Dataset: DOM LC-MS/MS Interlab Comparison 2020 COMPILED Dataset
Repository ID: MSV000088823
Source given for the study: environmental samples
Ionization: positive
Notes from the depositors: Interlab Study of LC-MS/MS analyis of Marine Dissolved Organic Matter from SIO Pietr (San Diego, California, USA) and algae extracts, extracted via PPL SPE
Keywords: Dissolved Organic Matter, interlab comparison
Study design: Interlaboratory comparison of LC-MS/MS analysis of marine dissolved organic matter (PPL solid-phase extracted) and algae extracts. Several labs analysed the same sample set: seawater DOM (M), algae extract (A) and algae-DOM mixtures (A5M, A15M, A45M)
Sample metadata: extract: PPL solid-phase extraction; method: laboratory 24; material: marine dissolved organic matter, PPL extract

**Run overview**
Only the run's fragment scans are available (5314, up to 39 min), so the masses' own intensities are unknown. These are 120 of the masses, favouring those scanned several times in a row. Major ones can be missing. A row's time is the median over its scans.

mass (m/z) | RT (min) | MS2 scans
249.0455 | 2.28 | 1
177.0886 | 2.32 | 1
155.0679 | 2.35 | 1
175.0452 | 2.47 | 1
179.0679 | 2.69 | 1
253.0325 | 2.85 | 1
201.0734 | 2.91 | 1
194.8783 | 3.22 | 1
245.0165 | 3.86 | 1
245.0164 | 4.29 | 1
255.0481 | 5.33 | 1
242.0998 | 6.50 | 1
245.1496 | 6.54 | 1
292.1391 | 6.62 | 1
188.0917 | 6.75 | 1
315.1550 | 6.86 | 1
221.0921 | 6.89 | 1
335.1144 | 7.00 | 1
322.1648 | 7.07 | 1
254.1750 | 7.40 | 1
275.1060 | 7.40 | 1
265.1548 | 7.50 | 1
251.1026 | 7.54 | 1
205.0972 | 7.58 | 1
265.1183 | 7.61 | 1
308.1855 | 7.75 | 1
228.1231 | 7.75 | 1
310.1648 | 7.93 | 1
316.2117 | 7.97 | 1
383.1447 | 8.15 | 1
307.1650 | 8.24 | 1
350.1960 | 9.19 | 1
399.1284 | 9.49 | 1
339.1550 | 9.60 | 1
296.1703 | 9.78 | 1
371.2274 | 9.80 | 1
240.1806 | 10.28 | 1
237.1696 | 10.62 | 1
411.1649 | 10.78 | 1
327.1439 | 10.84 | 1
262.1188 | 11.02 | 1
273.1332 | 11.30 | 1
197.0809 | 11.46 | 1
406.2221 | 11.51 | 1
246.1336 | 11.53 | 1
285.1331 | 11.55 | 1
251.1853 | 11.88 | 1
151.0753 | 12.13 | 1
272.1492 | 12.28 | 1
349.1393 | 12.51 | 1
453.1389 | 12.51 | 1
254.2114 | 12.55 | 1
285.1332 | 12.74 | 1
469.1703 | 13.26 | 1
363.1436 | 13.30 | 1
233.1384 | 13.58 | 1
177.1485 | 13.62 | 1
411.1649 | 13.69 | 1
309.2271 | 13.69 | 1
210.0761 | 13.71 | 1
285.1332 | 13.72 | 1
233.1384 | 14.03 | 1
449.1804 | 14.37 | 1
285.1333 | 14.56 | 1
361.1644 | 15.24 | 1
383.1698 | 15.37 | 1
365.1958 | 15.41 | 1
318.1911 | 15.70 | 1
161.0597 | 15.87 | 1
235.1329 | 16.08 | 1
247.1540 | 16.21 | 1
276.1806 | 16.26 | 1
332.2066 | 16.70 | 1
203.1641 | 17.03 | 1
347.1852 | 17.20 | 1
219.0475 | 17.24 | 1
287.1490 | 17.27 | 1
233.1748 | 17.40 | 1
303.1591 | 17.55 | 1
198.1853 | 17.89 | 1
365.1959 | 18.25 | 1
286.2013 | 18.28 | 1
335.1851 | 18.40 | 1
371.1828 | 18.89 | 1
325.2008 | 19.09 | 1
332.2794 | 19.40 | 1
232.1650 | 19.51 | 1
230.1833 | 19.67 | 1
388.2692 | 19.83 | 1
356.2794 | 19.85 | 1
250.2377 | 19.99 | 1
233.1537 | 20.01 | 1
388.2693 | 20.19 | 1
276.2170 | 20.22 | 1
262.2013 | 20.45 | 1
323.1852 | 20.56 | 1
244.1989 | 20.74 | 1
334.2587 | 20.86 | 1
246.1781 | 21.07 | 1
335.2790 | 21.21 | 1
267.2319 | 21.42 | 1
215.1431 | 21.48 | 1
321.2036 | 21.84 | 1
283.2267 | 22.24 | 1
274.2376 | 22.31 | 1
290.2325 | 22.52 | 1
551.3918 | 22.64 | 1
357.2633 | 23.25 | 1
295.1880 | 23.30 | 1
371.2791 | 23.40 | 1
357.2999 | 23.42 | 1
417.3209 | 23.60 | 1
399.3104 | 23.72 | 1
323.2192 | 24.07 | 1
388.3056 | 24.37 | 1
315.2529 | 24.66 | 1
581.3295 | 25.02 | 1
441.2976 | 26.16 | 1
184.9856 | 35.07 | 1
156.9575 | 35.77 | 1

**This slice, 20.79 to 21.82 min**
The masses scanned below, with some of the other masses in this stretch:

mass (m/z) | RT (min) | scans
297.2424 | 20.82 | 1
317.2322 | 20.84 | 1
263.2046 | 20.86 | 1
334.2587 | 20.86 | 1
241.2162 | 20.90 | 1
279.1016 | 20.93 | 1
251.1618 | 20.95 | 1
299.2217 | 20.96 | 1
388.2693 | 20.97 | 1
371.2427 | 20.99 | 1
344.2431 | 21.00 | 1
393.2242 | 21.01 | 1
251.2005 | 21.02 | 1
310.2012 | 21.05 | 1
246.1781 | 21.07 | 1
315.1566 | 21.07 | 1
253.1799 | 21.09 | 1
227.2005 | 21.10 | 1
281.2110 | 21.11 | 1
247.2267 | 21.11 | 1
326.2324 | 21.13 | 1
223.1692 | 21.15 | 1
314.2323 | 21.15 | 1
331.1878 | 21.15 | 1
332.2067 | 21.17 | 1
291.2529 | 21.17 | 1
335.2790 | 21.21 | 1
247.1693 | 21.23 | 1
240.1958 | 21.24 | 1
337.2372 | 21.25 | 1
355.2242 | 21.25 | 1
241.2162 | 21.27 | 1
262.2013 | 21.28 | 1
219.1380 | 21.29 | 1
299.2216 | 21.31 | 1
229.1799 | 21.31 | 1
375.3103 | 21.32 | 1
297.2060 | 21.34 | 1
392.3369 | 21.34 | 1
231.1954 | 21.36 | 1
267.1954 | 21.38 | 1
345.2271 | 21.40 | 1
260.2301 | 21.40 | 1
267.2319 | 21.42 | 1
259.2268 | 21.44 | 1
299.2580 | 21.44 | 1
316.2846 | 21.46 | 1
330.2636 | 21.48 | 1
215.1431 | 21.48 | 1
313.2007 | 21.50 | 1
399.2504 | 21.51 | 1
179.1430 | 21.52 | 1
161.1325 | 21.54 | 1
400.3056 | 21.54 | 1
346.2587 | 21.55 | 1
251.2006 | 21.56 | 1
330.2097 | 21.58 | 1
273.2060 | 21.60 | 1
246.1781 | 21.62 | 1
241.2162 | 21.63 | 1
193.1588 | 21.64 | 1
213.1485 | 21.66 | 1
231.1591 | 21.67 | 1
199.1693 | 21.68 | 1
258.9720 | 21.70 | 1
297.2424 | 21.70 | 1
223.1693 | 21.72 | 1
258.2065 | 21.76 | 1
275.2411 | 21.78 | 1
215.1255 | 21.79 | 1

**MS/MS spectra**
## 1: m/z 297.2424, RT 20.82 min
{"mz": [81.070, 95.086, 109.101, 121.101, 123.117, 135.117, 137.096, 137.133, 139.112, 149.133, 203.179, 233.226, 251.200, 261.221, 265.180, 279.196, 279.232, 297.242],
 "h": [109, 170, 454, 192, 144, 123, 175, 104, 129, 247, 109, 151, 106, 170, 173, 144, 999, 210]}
The ion is C18H33O3+.
Peak assignments:
- 297.242 = C18H33O3+ precursor
- 279.232 = C18H31O2+ (loss of H2O)
- 261.221 = C18H29O+ (loss of 2 H2O)
- 251.200 = C16H27O2+ (loss of C2H6O)
- 233.226 = C17H29+ (loss of CH2O2 + H2O)
- 203.179 = C15H23+
- 149.133 = C11H17+ (loss of C7H16O3)
- 139.112 = C9H15O+ (loss of C9H18O2)
- 137.133 = C10H17+ (loss of C8H16O3)
- 137.096 = C9H13O+ (loss of C9H20O2)
- 135.117 = C10H15+ (loss of C8H18O3)
- 123.117 = C9H15+ (loss of C9H18O3)
- 121.101 = C9H13+ (loss of C9H20O3)
- 109.101 = C8H13+ (loss of C10H20O3)
- 95.086 = C7H11+
- 81.070 = C6H9+

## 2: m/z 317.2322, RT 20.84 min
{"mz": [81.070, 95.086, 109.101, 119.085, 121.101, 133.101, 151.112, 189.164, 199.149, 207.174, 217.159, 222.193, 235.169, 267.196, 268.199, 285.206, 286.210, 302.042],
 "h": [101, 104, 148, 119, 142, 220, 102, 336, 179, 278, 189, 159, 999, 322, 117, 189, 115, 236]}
Ion C17H33O5+, likely [M+H]+ of C17H32O5; structure open.
Peak assignments:
- 285.206 = C16H29O4+ (loss of CH4O)
- 267.196 = C16H27O3+
- 235.169 = C15H23O2+
- 217.159 = C15H21O+
- 207.174 = C14H23O+
- 199.149 = C15H19+
- 189.164 = C14H21+
- 151.112 = C10H15O+
- 133.101 = C10H13+
- 121.101 = C9H13+
- 119.085 = C9H11+
- 109.101 = C8H13+
- 95.086 = C7H11+
- 81.070 = C6H9+

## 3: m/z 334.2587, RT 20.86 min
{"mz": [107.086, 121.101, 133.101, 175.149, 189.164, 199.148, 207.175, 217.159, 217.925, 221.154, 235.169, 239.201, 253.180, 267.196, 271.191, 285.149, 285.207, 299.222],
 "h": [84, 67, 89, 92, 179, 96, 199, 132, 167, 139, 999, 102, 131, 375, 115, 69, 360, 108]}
Elutes with scan 2, and the two masses fit one molecule, C17H32O5, as [M+H]+ there and [M+NH4]+ here. The ion is then C17H36NO5+.
Peak assignments:
- 299.222 = C17H31O4+ (loss of H2O + NH3)
- 285.207 = C16H29O4+
- 271.191 = C15H27O4+
- 267.196 = C16H27O3+
- 253.180 = C15H25O3+
- 239.201 = C15H27O2+
- 235.169 = C15H23O2+
- 221.154 = C14H21O2+
- 217.159 = C15H21O+
- 207.175 = C14H23O+
- 189.164 = C14H21+
- 175.149 = C13H19+
- 133.101 = C10H13+
- 121.101 = C9H13+
- 107.086 = C8H11+

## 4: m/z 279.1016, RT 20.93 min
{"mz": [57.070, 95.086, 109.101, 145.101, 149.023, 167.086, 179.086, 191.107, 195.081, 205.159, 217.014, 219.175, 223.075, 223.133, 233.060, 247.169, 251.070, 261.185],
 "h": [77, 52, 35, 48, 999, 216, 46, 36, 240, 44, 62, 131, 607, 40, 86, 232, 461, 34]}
The ion is C18H15O3+.
Peak assignments:
- 251.070 = C16H11O3+ (loss of C2H4)
- 233.060 = C16H9O2+ (loss of C2H6O)
- 223.075 = C15H11O2+ (loss of C3H4O)
- 195.081 = C14H11O+ (loss of C4H4O2)
- 179.086 = C14H11+ (loss of C4H4O3)
- 167.086 = C13H11+ (loss of C5H4O3)
- 149.023 = C8H5O3+ (loss of C10H10)

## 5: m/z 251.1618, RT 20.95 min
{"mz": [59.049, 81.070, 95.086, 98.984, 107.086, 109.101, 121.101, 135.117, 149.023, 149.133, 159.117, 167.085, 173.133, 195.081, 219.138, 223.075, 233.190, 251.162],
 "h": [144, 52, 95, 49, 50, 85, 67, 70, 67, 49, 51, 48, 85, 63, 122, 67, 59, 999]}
Ion formula probably C13H24NaO3+.
Peak assignments:
- 251.162 = C13H24NaO3+ precursor
- 173.133 = C13H17+
- 159.117 = C12H15+
- 149.133 = C11H17+
- 135.117 = C10H15+
- 121.101 = C9H13+
- 109.101 = C8H13+ (loss of C5H11NaO3)
- 107.086 = C8H11+
- 95.086 = C7H11+ (loss of C6H13NaO3)
- 81.070 = C6H9+ (loss of C7H15NaO3)
- 59.049 = C3H7O+ (loss of C10H17NaO2)

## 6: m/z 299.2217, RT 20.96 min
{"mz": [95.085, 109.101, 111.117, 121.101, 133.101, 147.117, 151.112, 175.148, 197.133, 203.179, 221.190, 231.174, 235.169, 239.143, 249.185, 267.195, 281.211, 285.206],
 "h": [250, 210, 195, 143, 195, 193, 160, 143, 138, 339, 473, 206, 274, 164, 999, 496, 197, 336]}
Tentatively the lipid FA 16:2;O2 methyl ester (C17H30O4, [M+H]+).
Peak assignments:
- 285.206 = C16H29O4+ (loss of CH2)
- 281.211 = C17H29O3+ (loss of H2O)
- 267.195 = C16H27O3+ (loss of CH4O)
- 249.185 = C16H25O2+
- 235.169 = C15H23O2+
- 231.174 = C16H23O+
- 221.190 = C15H25O+ (loss of C2H6O3)
- 203.179 = C15H23+
- 197.133 = C15H17+
- 151.112 = C10H15O+ (loss of C7H16O3)
- 147.117 = C11H15+
- 133.101 = C10H13+
- 121.101 = C9H13+ (loss of C8H18O4)
- 111.117 = C8H15+ (loss of C9H16O4)
- 109.101 = C8H13+ (loss of C9H18O4)
- 95.085 = C7H11+

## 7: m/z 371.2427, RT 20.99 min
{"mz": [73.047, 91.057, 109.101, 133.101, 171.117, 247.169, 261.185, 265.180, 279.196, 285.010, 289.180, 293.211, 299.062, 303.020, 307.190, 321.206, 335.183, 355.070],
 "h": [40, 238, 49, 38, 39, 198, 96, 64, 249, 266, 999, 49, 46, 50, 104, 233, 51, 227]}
Ion C20H35O6+, likely [M+H]+ of C20H34O6; structure open.
Peak assignments:
- 321.206 = C19H29O4+
- 307.190 = C18H27O4+
- 293.211 = C18H29O3+ (loss of C2H6O3)
- 289.180 = C18H25O3+
- 279.196 = C17H27O3+ (loss of C3H8O3)
- 265.180 = C16H25O3+ (loss of C4H10O3)
- 261.185 = C17H25O2+
- 109.101 = C8H13+

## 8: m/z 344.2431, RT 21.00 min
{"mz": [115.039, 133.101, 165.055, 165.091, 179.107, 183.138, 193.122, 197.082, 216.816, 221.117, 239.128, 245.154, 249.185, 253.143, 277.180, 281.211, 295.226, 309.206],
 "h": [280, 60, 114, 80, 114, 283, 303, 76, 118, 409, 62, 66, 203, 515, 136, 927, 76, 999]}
Ion C18H34NO5+, likely [M+NH4]+ of C18H30O5; structure open.
Peak assignments:
- 309.206 = C18H29O4+ (loss of H2O + NH3)
- 281.211 = C17H29O3+ (loss of CH5NO2)
- 277.180 = C17H25O3+
- 249.185 = C16H25O2+
- 245.154 = C16H21O2+
- 183.138 = C11H19O2+ (loss of C7H15NO3)
- 179.107 = C11H15O2+
- 165.091 = C10H13O2+
- 165.055 = C9H9O3+
- 133.101 = C10H13+
- 115.039 = C5H7O3+

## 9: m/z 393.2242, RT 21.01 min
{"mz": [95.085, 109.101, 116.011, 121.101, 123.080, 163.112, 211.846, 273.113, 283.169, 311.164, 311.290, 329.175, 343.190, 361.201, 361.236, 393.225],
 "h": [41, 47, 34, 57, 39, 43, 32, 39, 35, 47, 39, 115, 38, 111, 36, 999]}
Comes out with scan 7, and together they fit one molecule, C20H34O6, as [M+H]+ there and [M+Na]+ here. That would make the ion C20H34NaO6+.

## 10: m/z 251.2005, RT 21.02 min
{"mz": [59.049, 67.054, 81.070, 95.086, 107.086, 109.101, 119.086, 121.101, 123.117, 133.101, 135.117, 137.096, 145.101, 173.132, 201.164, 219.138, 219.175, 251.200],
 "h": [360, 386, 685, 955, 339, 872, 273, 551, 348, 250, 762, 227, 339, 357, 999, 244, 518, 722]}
Tentatively the lipid FA 15:3 methyl ester (C16H26O2, [M+H]+).
Peak assignments:
- 251.200 = C16H27O2+ precursor
- 219.175 = C15H23O+ (loss of CH4O)
- 201.164 = C15H21+
- 173.132 = C13H17+
- 137.096 = C9H13O+ (loss of C7H14O)
- 135.117 = C10H15+ (loss of C6H12O2)
- 133.101 = C10H13+ (loss of C6H14O2)
- 123.117 = C9H15+ (loss of C7H12O2)
- 121.101 = C9H13+ (loss of C7H14O2)
- 119.086 = C9H11+ (loss of C7H16O2)
- 109.101 = C8H13+ (loss of C8H14O2)
- 107.086 = C8H11+ (loss of C8H16O2)
- 95.086 = C7H11+ (loss of C9H16O2)
- 81.070 = C6H9+ (loss of C10H18O2)
- 67.054 = C5H7+ (loss of C11H20O2)
- 59.049 = C3H7O+ (loss of C13H20O)

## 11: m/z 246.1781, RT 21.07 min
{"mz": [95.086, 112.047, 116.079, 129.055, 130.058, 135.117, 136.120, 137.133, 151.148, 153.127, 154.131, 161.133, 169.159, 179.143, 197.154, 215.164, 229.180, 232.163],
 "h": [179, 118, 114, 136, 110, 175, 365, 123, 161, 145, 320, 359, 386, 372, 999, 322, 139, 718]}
Ion formula probably C13H25O4+. What was isolated is the M+1 isotope of that ion.

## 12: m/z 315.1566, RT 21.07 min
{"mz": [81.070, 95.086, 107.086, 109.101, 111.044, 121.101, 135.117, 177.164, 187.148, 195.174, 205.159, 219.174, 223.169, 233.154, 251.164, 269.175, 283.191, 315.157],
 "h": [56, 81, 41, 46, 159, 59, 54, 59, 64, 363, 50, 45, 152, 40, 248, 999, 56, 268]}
Ion C17H24NaO4+, likely [M+Na]+ of C17H24O4; structure open.

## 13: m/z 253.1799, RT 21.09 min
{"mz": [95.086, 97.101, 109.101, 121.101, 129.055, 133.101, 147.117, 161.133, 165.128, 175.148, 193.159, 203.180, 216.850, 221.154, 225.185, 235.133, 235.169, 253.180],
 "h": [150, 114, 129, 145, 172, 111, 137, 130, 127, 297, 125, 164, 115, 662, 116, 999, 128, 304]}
Ion C15H25O3+, likely [M+H]+ of C15H24O3; structure open.
Peak assignments:
- 253.180 = C15H25O3+ precursor
- 235.169 = C15H23O2+ (loss of H2O)
- 225.185 = C14H25O2+ (loss of CO)
- 221.154 = C14H21O2+ (loss of CH4O)
- 193.159 = C13H21O+ (loss of C2H4O2)
- 175.148 = C13H19+ (loss of C2H6O3)
- 165.128 = C11H17O+ (loss of C4H8O2)
- 161.133 = C12H17+ (loss of C3H8O3)
- 147.117 = C11H15+ (loss of C4H10O3)
- 133.101 = C10H13+ (loss of C5H12O3)
- 129.055 = C6H9O3+ (loss of C9H16)
- 121.101 = C9H13+ (loss of C6H12O3)
- 109.101 = C8H13+ (loss of C7H12O3)
- 97.101 = C7H13+ (loss of C8H12O3)
- 95.086 = C7H11+ (loss of C8H14O3)

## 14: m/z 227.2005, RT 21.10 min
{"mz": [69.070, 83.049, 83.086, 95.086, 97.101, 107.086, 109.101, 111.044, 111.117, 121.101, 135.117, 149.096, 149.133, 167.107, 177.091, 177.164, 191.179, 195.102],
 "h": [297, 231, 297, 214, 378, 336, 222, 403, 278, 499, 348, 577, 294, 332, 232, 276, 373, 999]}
Ion C14H27O2+, likely [M+H]+ of C14H26O2; structure open.
Peak assignments:
- 191.179 = C14H23+ (loss of 2 H2O)
- 177.164 = C13H21+
- 149.133 = C11H17+
- 121.101 = C9H13+
- 111.117 = C8H15+ (loss of C6H12O2)
- 109.101 = C8H13+ (loss of C6H14O2)
- 107.086 = C8H11+
- 97.101 = C7H13+ (loss of C7H14O2)
- 95.086 = C7H11+ (loss of C7H16O2)
- 83.086 = C6H11+ (loss of C8H16O2)
- 83.049 = C5H7O+ (loss of C9H20O)
- 69.070 = C5H9+ (loss of C9H18O2)

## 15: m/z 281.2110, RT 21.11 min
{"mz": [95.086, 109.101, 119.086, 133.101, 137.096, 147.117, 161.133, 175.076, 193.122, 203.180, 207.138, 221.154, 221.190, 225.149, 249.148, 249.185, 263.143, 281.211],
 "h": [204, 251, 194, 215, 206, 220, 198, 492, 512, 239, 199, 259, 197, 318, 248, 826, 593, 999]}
Ion formula probably C17H29O3+.
Peak assignments:
- 281.211 = C17H29O3+ precursor
- 249.185 = C16H25O2+ (loss of CH4O)
- 225.149 = C13H21O3+ (loss of C4H8)
- 221.190 = C15H25O+ (loss of C2H4O2)
- 221.154 = C14H21O2+ (loss of C3H8O)
- 207.138 = C13H19O2+ (loss of C4H10O)
- 203.180 = C15H23+ (loss of C2H6O3)
- 193.122 = C12H17O2+ (loss of C5H12O)
- 161.133 = C12H17+ (loss of C5H12O3)
- 147.117 = C11H15+ (loss of C6H14O3)
- 137.096 = C9H13O+ (loss of C8H16O2)
- 133.101 = C10H13+ (loss of C7H16O3)
- 119.086 = C9H11+ (loss of C8H18O3)
- 109.101 = C8H13+ (loss of C9H16O3)
- 95.086 = C7H11+ (loss of C10H18O3)

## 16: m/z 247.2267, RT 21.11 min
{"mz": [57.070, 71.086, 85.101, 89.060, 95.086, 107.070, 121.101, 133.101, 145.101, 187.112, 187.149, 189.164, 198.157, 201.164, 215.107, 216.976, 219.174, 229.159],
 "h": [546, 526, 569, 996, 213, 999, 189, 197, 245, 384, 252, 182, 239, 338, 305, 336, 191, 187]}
Ion C14H31O3+, likely [M+H]+ of C14H30O3; structure open. Likely class: Organooxygen compounds.
Possible structures for C14H30O3 [M+H]+ (probability):
- 34% 2-(2-decoxyethoxy)ethanol, CCCCCCCCCCOCCOCCO
- 66% none of these
Peak assignments:
- 121.101 = C9H13+
- 107.070 = C4H11O3+ (loss of C10H20)
- 95.086 = C7H11+
- 85.101 = C6H13+ (loss of C8H18O3)
- 71.086 = C5H11+ (loss of C9H20O3)
- 57.070 = C4H9+ (loss of C10H22O3)

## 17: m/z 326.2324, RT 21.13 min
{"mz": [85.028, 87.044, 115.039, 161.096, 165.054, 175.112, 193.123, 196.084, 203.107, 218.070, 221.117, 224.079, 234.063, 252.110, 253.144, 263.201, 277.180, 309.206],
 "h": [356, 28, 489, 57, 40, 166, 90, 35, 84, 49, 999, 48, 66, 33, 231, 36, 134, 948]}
Ion C18H32NO4+, likely [M+NH4]+ of C18H28O4; structure open.
Peak assignments:
- 309.206 = C18H29O4+ (loss of NH3)
- 277.180 = C17H25O3+
- 253.144 = C14H21O4+ (loss of C4H11N)
- 193.123 = C12H17O2+ (loss of C6H15NO2)
- 175.112 = C12H15O+
- 165.054 = C9H9O3+
- 161.096 = C11H13O+
- 115.039 = C5H7O3+
- 85.028 = C4H5O2+

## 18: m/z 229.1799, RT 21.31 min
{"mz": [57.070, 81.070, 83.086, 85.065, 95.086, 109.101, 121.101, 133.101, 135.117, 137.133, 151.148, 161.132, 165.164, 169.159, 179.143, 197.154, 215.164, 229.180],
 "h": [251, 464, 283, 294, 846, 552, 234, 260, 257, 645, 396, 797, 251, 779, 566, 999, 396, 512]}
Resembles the [M+H]+ spectrum of Methyl jasmonate (CCC=CCC1C(=O)CCC1CC(=O)OC, m/z 225.1485); the precursor differs by +H4. Likely C13H24O3, observed as [M+H]+. Treat the relationship as a lead only.
Peak assignments:
- 229.180 = C13H25O3+ precursor
- 197.154 = C12H21O2+ (loss of CH4O)
- 179.143 = C12H19O+
- 169.159 = C11H21O+ (loss of C2H4O2)
- 165.164 = C12H21+ (loss of CH2O2 + H2O)
- 161.132 = C12H17+
- 151.148 = C11H19+ (loss of C2H6O3)
- 137.133 = C10H17+ (loss of C3H8O3)
- 135.117 = C10H15+
- 133.101 = C10H13+
- 121.101 = C9H13+
- 109.101 = C8H13+ (loss of C5H12O3)
- 95.086 = C7H11+ (loss of C6H14O3)
- 85.065 = C5H9O+ (loss of C8H16O2)
- 83.086 = C6H11+ (loss of C7H14O3)
- 81.070 = C6H9+ (loss of C7H16O3)
- 57.070 = C4H9+ (loss of C9H16O3)

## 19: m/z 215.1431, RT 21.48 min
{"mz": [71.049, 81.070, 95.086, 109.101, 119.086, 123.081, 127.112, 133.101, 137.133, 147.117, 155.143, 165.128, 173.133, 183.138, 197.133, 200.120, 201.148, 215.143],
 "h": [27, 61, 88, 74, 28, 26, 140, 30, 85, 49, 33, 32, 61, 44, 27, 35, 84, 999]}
The ion is C15H19O+.
Peak assignments:
- 215.143 = C15H19O+ precursor
- 200.120 = C14H16O+•
- 197.133 = C15H17+ (loss of H2O)
- 173.133 = C13H17+ (loss of C2H2O)
- 165.128 = C11H17O+ (loss of C4H2)
- 147.117 = C11H15+ (loss of C4H4O)
- 133.101 = C10H13+ (loss of C5H6O)
- 127.112 = C8H15O+ (loss of C7H4)
- 123.081 = C8H11O+ (loss of C7H8)
- 119.086 = C9H11+ (loss of C6H8O)
- 109.101 = C8H13+ (loss of C7H6O)
- 95.086 = C7H11+ (loss of C8H8O)
- 81.070 = C6H9+ (loss of C9H10O)
- 71.049 = C4H7O+ (loss of C11H12)

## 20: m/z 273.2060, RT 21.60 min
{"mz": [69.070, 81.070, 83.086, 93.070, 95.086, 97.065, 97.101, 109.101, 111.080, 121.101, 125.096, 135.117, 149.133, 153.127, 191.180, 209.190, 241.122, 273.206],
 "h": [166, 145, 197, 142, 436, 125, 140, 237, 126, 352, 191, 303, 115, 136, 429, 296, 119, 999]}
[M+H]+ of C15H28O4; a weak lead is Pentadecanedioic acid, O=C(O)CCCCCCCCCCCCCC(=O)O or something close to it. Likely class: Fatty Acyls.
Possible structures for C15H28O4 [M+H]+ (probability):
- 27% Pentadecanedioic acid, O=C(O)CCCCCCCCCCCCCC(=O)O
- 73% none of these
Peak assignments:
- 273.206 = C15H29O4+ precursor
- 209.190 = C14H25O+ (loss of CH2O2 + H2O)
- 191.180 = C14H23+
- 153.127 = C10H17O+ (loss of C5H12O3)
- 149.133 = C11H17+
- 135.117 = C10H15+
- 125.096 = C8H13O+ (loss of C7H16O3)
- 121.101 = C9H13+
- 111.080 = C7H11O+ (loss of C8H18O3)
- 109.101 = C8H13+ (loss of C7H16O4)
- 97.101 = C7H13+ (loss of C8H16O4)
- 97.065 = C6H9O+ (loss of C9H20O3)
- 95.086 = C7H11+ (loss of C8H18O4)
- 93.070 = C7H9+
- 83.086 = C6H11+ (loss of C9H18O4)
- 81.070 = C6H9+ (loss of C9H20O4)
- 69.070 = C5H9+

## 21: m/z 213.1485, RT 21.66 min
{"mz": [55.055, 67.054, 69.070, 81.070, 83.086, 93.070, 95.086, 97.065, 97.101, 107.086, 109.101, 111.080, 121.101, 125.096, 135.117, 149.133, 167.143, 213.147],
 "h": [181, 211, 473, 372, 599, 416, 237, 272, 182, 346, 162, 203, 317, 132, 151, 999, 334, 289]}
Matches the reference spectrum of Dodecanedioic acid. Formula C12H22O4, ion [M+H-H2O]+, structure O=C(O)CCCCCCCCCCC(=O)O. Chain isomers are possible. Class: Fatty Acyls.
Peak assignments:
- 213.147 = C12H21O3+ precursor
- 167.143 = C11H19O+ (loss of CH2O2)
- 149.133 = C11H17+ (loss of CH2O2 + H2O)
- 135.117 = C10H15+ (loss of C2H6O3)
- 125.096 = C8H13O+ (loss of C4H8O2)
- 121.101 = C9H13+ (loss of C3H8O3)
- 111.080 = C7H11O+ (loss of C5H10O2)
- 109.101 = C8H13+ (loss of C4H8O3)
- 107.086 = C8H11+ (loss of C4H10O3)
- 97.101 = C7H13+ (loss of C5H8O3)
- 97.065 = C6H9O+ (loss of C6H12O2)
- 95.086 = C7H11+ (loss of C5H10O3)
- 93.070 = C7H9+ (loss of C5H12O3)
- 83.086 = C6H11+ (loss of C6H10O3)
- 81.070 = C6H9+ (loss of C6H12O3)
- 69.070 = C5H9+ (loss of C7H12O3)
- 67.054 = C5H7+ (loss of C7H14O3)
- 55.055 = C4H7+ (loss of C8H14O3)

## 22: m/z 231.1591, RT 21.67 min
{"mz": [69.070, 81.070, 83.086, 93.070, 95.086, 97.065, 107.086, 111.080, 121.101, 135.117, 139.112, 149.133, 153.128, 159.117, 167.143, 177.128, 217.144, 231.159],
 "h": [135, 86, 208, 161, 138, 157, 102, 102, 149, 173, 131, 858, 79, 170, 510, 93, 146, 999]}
Level 2: Dodecanedioic acid | C12H22O4 | [M+H]+ | O=C(O)CCCCCCCCCCC(=O)O In shorthand, FA 12:1;O2. Branching and double-bond position are not determined by this spectrum.
Peak assignments:
- 231.159 = C12H23O4+ precursor
- 177.128 = C12H17O+ (loss of 3 H2O)
- 167.143 = C11H19O+ (loss of CH2O2 + H2O)
- 159.117 = C12H15+
- 149.133 = C11H17+
- 135.117 = C10H15+
- 121.101 = C9H13+
- 111.080 = C7H11O+ (loss of C5H12O3)
- 107.086 = C8H11+
- 97.065 = C6H9O+ (loss of C6H14O3)
- 95.086 = C7H11+ (loss of C5H12O4)
- 93.070 = C7H9+
- 83.086 = C6H11+ (loss of C6H12O4)
- 81.070 = C6H9+ (loss of C6H14O4)
- 69.070 = C5H9+ (loss of C7H14O4)

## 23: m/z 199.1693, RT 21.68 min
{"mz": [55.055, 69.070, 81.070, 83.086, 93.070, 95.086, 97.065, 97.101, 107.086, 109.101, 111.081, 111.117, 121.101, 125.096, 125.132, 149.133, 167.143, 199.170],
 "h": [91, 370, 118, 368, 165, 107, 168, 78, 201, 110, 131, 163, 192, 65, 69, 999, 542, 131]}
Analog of Dodecanedioic acid (O=C(O)CCCCCCCCCCC(=O)O); mass difference -31.9898, -O2. Formula C12H22O2, [M+H]+. Most simply two oxygens fewer, position undetermined. The formula is firmer than the structure.
Peak assignments:
- 199.170 = C12H23O2+ precursor
- 167.143 = C11H19O+ (loss of CH4O)
- 149.133 = C11H17+
- 125.132 = C9H17+ (loss of C3H6O2)
- 125.096 = C8H13O+ (loss of C4H10O)
- 121.101 = C9H13+
- 111.081 = C7H11O+ (loss of C5H12O)
- 109.101 = C8H13+ (loss of C4H10O2)
- 107.086 = C8H11+
- 97.101 = C7H13+ (loss of C5H10O2)
- 97.065 = C6H9O+ (loss of C6H14O)
- 95.086 = C7H11+ (loss of C5H12O2)
- 93.070 = C7H9+
- 83.086 = C6H11+ (loss of C6H12O2)
- 81.070 = C6H9+ (loss of C6H14O2)
- 69.070 = C5H9+ (loss of C7H14O2)
- 55.055 = C4H7+ (loss of C8H16O2)

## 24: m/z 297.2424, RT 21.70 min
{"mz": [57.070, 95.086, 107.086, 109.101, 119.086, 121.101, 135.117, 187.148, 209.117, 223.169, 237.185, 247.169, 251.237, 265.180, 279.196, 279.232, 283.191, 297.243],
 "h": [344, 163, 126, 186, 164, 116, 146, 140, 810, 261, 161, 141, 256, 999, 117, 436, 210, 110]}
The ion is C18H33O3+.

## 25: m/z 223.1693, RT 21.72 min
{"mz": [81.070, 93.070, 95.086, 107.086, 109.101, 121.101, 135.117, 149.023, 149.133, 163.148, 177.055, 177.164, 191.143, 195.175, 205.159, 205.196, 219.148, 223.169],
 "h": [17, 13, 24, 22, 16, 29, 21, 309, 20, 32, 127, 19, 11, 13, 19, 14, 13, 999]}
The ion is C14H23O2+.

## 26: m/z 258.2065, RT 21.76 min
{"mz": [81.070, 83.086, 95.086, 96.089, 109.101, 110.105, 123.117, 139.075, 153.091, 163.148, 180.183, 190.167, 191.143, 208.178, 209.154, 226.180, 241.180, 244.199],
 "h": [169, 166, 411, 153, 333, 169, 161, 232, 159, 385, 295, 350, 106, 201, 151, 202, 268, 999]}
The ion is C14H28NO3+.
Peak assignments:
- 241.180 = C14H25O3+ (loss of NH3)
- 226.180 = C13H24NO2+ (loss of CH4O)
- 209.154 = C13H21O2+
- 191.143 = C13H19O+
- 163.148 = C12H19+
- 139.075 = C8H11O2+
- 123.117 = C9H15+ (loss of C5H13NO3)
- 109.101 = C8H13+ (loss of C6H15NO3)
- 95.086 = C7H11+ (loss of C7H17NO3)
- 83.086 = C6H11+ (loss of C8H17NO3)
- 81.070 = C6H9+ (loss of C8H19NO3)

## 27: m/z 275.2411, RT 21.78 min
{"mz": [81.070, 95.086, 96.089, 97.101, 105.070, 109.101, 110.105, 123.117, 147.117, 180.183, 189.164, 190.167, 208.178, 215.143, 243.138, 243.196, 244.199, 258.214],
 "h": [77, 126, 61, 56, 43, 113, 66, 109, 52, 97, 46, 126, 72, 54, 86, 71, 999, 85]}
The ion is C15H32NO3+. What was isolated is the M+1 isotope of that ion.

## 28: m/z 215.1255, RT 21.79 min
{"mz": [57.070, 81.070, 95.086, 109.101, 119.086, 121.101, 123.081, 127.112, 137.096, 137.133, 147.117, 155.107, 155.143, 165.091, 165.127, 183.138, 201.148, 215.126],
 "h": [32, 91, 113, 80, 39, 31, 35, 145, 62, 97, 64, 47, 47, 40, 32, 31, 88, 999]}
Small ions: 57.070 C4H9+.

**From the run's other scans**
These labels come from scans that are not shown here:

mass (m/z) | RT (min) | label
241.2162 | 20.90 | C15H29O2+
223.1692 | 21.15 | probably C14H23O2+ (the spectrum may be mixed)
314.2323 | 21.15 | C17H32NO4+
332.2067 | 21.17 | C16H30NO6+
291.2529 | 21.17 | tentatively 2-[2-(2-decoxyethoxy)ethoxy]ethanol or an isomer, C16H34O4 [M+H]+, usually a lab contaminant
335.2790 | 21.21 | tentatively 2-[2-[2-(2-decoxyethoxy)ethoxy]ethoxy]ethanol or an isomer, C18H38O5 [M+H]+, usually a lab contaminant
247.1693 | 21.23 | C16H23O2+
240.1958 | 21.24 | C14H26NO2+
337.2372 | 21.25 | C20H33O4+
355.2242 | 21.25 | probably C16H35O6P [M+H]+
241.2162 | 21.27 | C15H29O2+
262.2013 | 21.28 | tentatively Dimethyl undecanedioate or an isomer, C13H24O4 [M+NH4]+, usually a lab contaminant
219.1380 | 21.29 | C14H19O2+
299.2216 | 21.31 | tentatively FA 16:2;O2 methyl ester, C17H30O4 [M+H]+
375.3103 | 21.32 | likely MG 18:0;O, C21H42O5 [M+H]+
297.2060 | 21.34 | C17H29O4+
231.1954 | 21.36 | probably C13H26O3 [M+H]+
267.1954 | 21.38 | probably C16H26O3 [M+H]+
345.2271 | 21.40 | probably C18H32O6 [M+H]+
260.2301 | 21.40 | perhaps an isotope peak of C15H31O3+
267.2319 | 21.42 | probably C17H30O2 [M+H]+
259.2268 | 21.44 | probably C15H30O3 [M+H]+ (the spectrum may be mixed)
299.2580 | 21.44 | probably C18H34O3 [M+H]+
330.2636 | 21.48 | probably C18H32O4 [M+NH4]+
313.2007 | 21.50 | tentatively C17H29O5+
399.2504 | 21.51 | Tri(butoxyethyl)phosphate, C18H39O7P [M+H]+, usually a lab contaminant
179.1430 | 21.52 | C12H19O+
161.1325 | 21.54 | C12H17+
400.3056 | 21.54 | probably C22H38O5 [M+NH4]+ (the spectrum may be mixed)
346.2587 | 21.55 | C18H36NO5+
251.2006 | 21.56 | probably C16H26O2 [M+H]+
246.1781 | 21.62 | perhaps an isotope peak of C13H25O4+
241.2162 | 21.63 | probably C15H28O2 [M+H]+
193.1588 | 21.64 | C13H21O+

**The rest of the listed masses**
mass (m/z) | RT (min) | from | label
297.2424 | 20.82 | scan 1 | C18H33O3+
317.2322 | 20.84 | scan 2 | probably C17H32O5 [M+H]+
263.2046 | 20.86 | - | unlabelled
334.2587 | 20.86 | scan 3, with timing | probably [M+NH4]+ of the molecule that gives 317.2322 (C17H32O5)
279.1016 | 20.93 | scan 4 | C18H15O3+
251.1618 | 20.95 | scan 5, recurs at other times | tentatively C13H24NaO3+ (perhaps background, or a peak's tail)
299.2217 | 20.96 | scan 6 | tentatively FA 16:2;O2 methyl ester, C17H30O4 [M+H]+
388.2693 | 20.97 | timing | probably [M+NH4]+ of the molecule that gives 371.2427 (C20H34O6)
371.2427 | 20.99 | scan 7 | probably C20H34O6 [M+H]+
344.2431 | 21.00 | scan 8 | probably C18H30O5 [M+NH4]+
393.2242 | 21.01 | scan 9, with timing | probably [M+Na]+ of the molecule that gives 371.2427 (C20H34O6)
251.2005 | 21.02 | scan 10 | tentatively FA 15:3 methyl ester, C16H26O2 [M+H]+
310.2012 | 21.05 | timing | probably [M+NH4]+ of the molecule that gives 315.1566 (C17H24O4)
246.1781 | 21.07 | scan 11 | perhaps an isotope peak of C13H25O4+
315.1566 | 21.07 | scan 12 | probably C17H24O4 [M+Na]+
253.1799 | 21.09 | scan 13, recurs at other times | probably C15H24O3 [M+H]+ (perhaps background, or a peak's tail)
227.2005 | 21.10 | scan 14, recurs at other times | probably C14H26O2 [M+H]+ (perhaps background, or a peak's tail)
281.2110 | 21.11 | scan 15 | tentatively C17H29O3+
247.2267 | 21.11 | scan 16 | probably C14H30O3 [M+H]+
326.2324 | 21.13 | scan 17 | probably C18H28O4 [M+NH4]+
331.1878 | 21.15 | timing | probably [M+Na]+ of the molecule that gives 326.2324 (C18H28O4)
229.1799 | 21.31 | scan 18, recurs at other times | probably C13H24O3 [M+H]+ (perhaps background, or a peak's tail)
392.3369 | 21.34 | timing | probably [M+NH4]+ of the molecule that gives 375.3103 (likely MG 18:0;O)
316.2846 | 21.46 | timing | probably [M+NH4]+ of the molecule that gives 299.2580 (C18H34O3)
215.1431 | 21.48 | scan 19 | C15H19O+
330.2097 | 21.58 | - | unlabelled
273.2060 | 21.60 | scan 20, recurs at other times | tentatively Pentadecanedioic acid or an isomer, C15H28O4 [M+H]+ (perhaps background, or a peak's tail)
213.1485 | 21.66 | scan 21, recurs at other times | putatively Dodecanedioic acid or an isomer, C12H22O4 [M+H-H2O]+ (perhaps background, or a peak's tail)
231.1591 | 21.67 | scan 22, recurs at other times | putatively Dodecanedioic acid or an isomer, C12H22O4 [M+H]+ (perhaps background, or a peak's tail)
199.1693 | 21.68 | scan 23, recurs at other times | probably C12H22O2 [M+H]+ (perhaps background, or a peak's tail)
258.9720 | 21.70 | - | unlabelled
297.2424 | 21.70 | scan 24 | probably C18H33O3+
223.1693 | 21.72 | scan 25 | probably C14H23O2+
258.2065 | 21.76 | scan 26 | C14H28NO3+
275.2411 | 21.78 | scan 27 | perhaps an isotope peak of C15H32NO3+
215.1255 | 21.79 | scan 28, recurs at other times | unlabelled (perhaps background, or a peak's tail)

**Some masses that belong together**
- At 20.84 min, 2 masses probably come from one molecule, C17H32O5: 317.2322 [M+H]+ and 334.2587 [M+NH4]+.
- At 20.99 min, 3 masses probably come from one molecule, C20H34O6: 371.2427 [M+H]+, 393.2242 [M+Na]+ and 388.2693 [M+NH4]+.
- At 21.07 min, 2 masses probably come from one molecule, C17H24O4: 315.1566 [M+Na]+ and 310.2012 [M+NH4]+.
- At 21.13 min, 2 masses probably come from one molecule, C18H28O4: 326.2324 [M+NH4]+ and 331.1878 [M+Na]+.
- At 21.32 min, 2 masses probably come from one molecule, likely MG 18:0;O (C21H42O5): 375.3103 [M+H]+ and 392.3369 [M+NH4]+.
- At 21.44 min, 2 masses probably come from one molecule, C18H34O3: 299.2580 [M+H]+ and 316.2846 [M+NH4]+.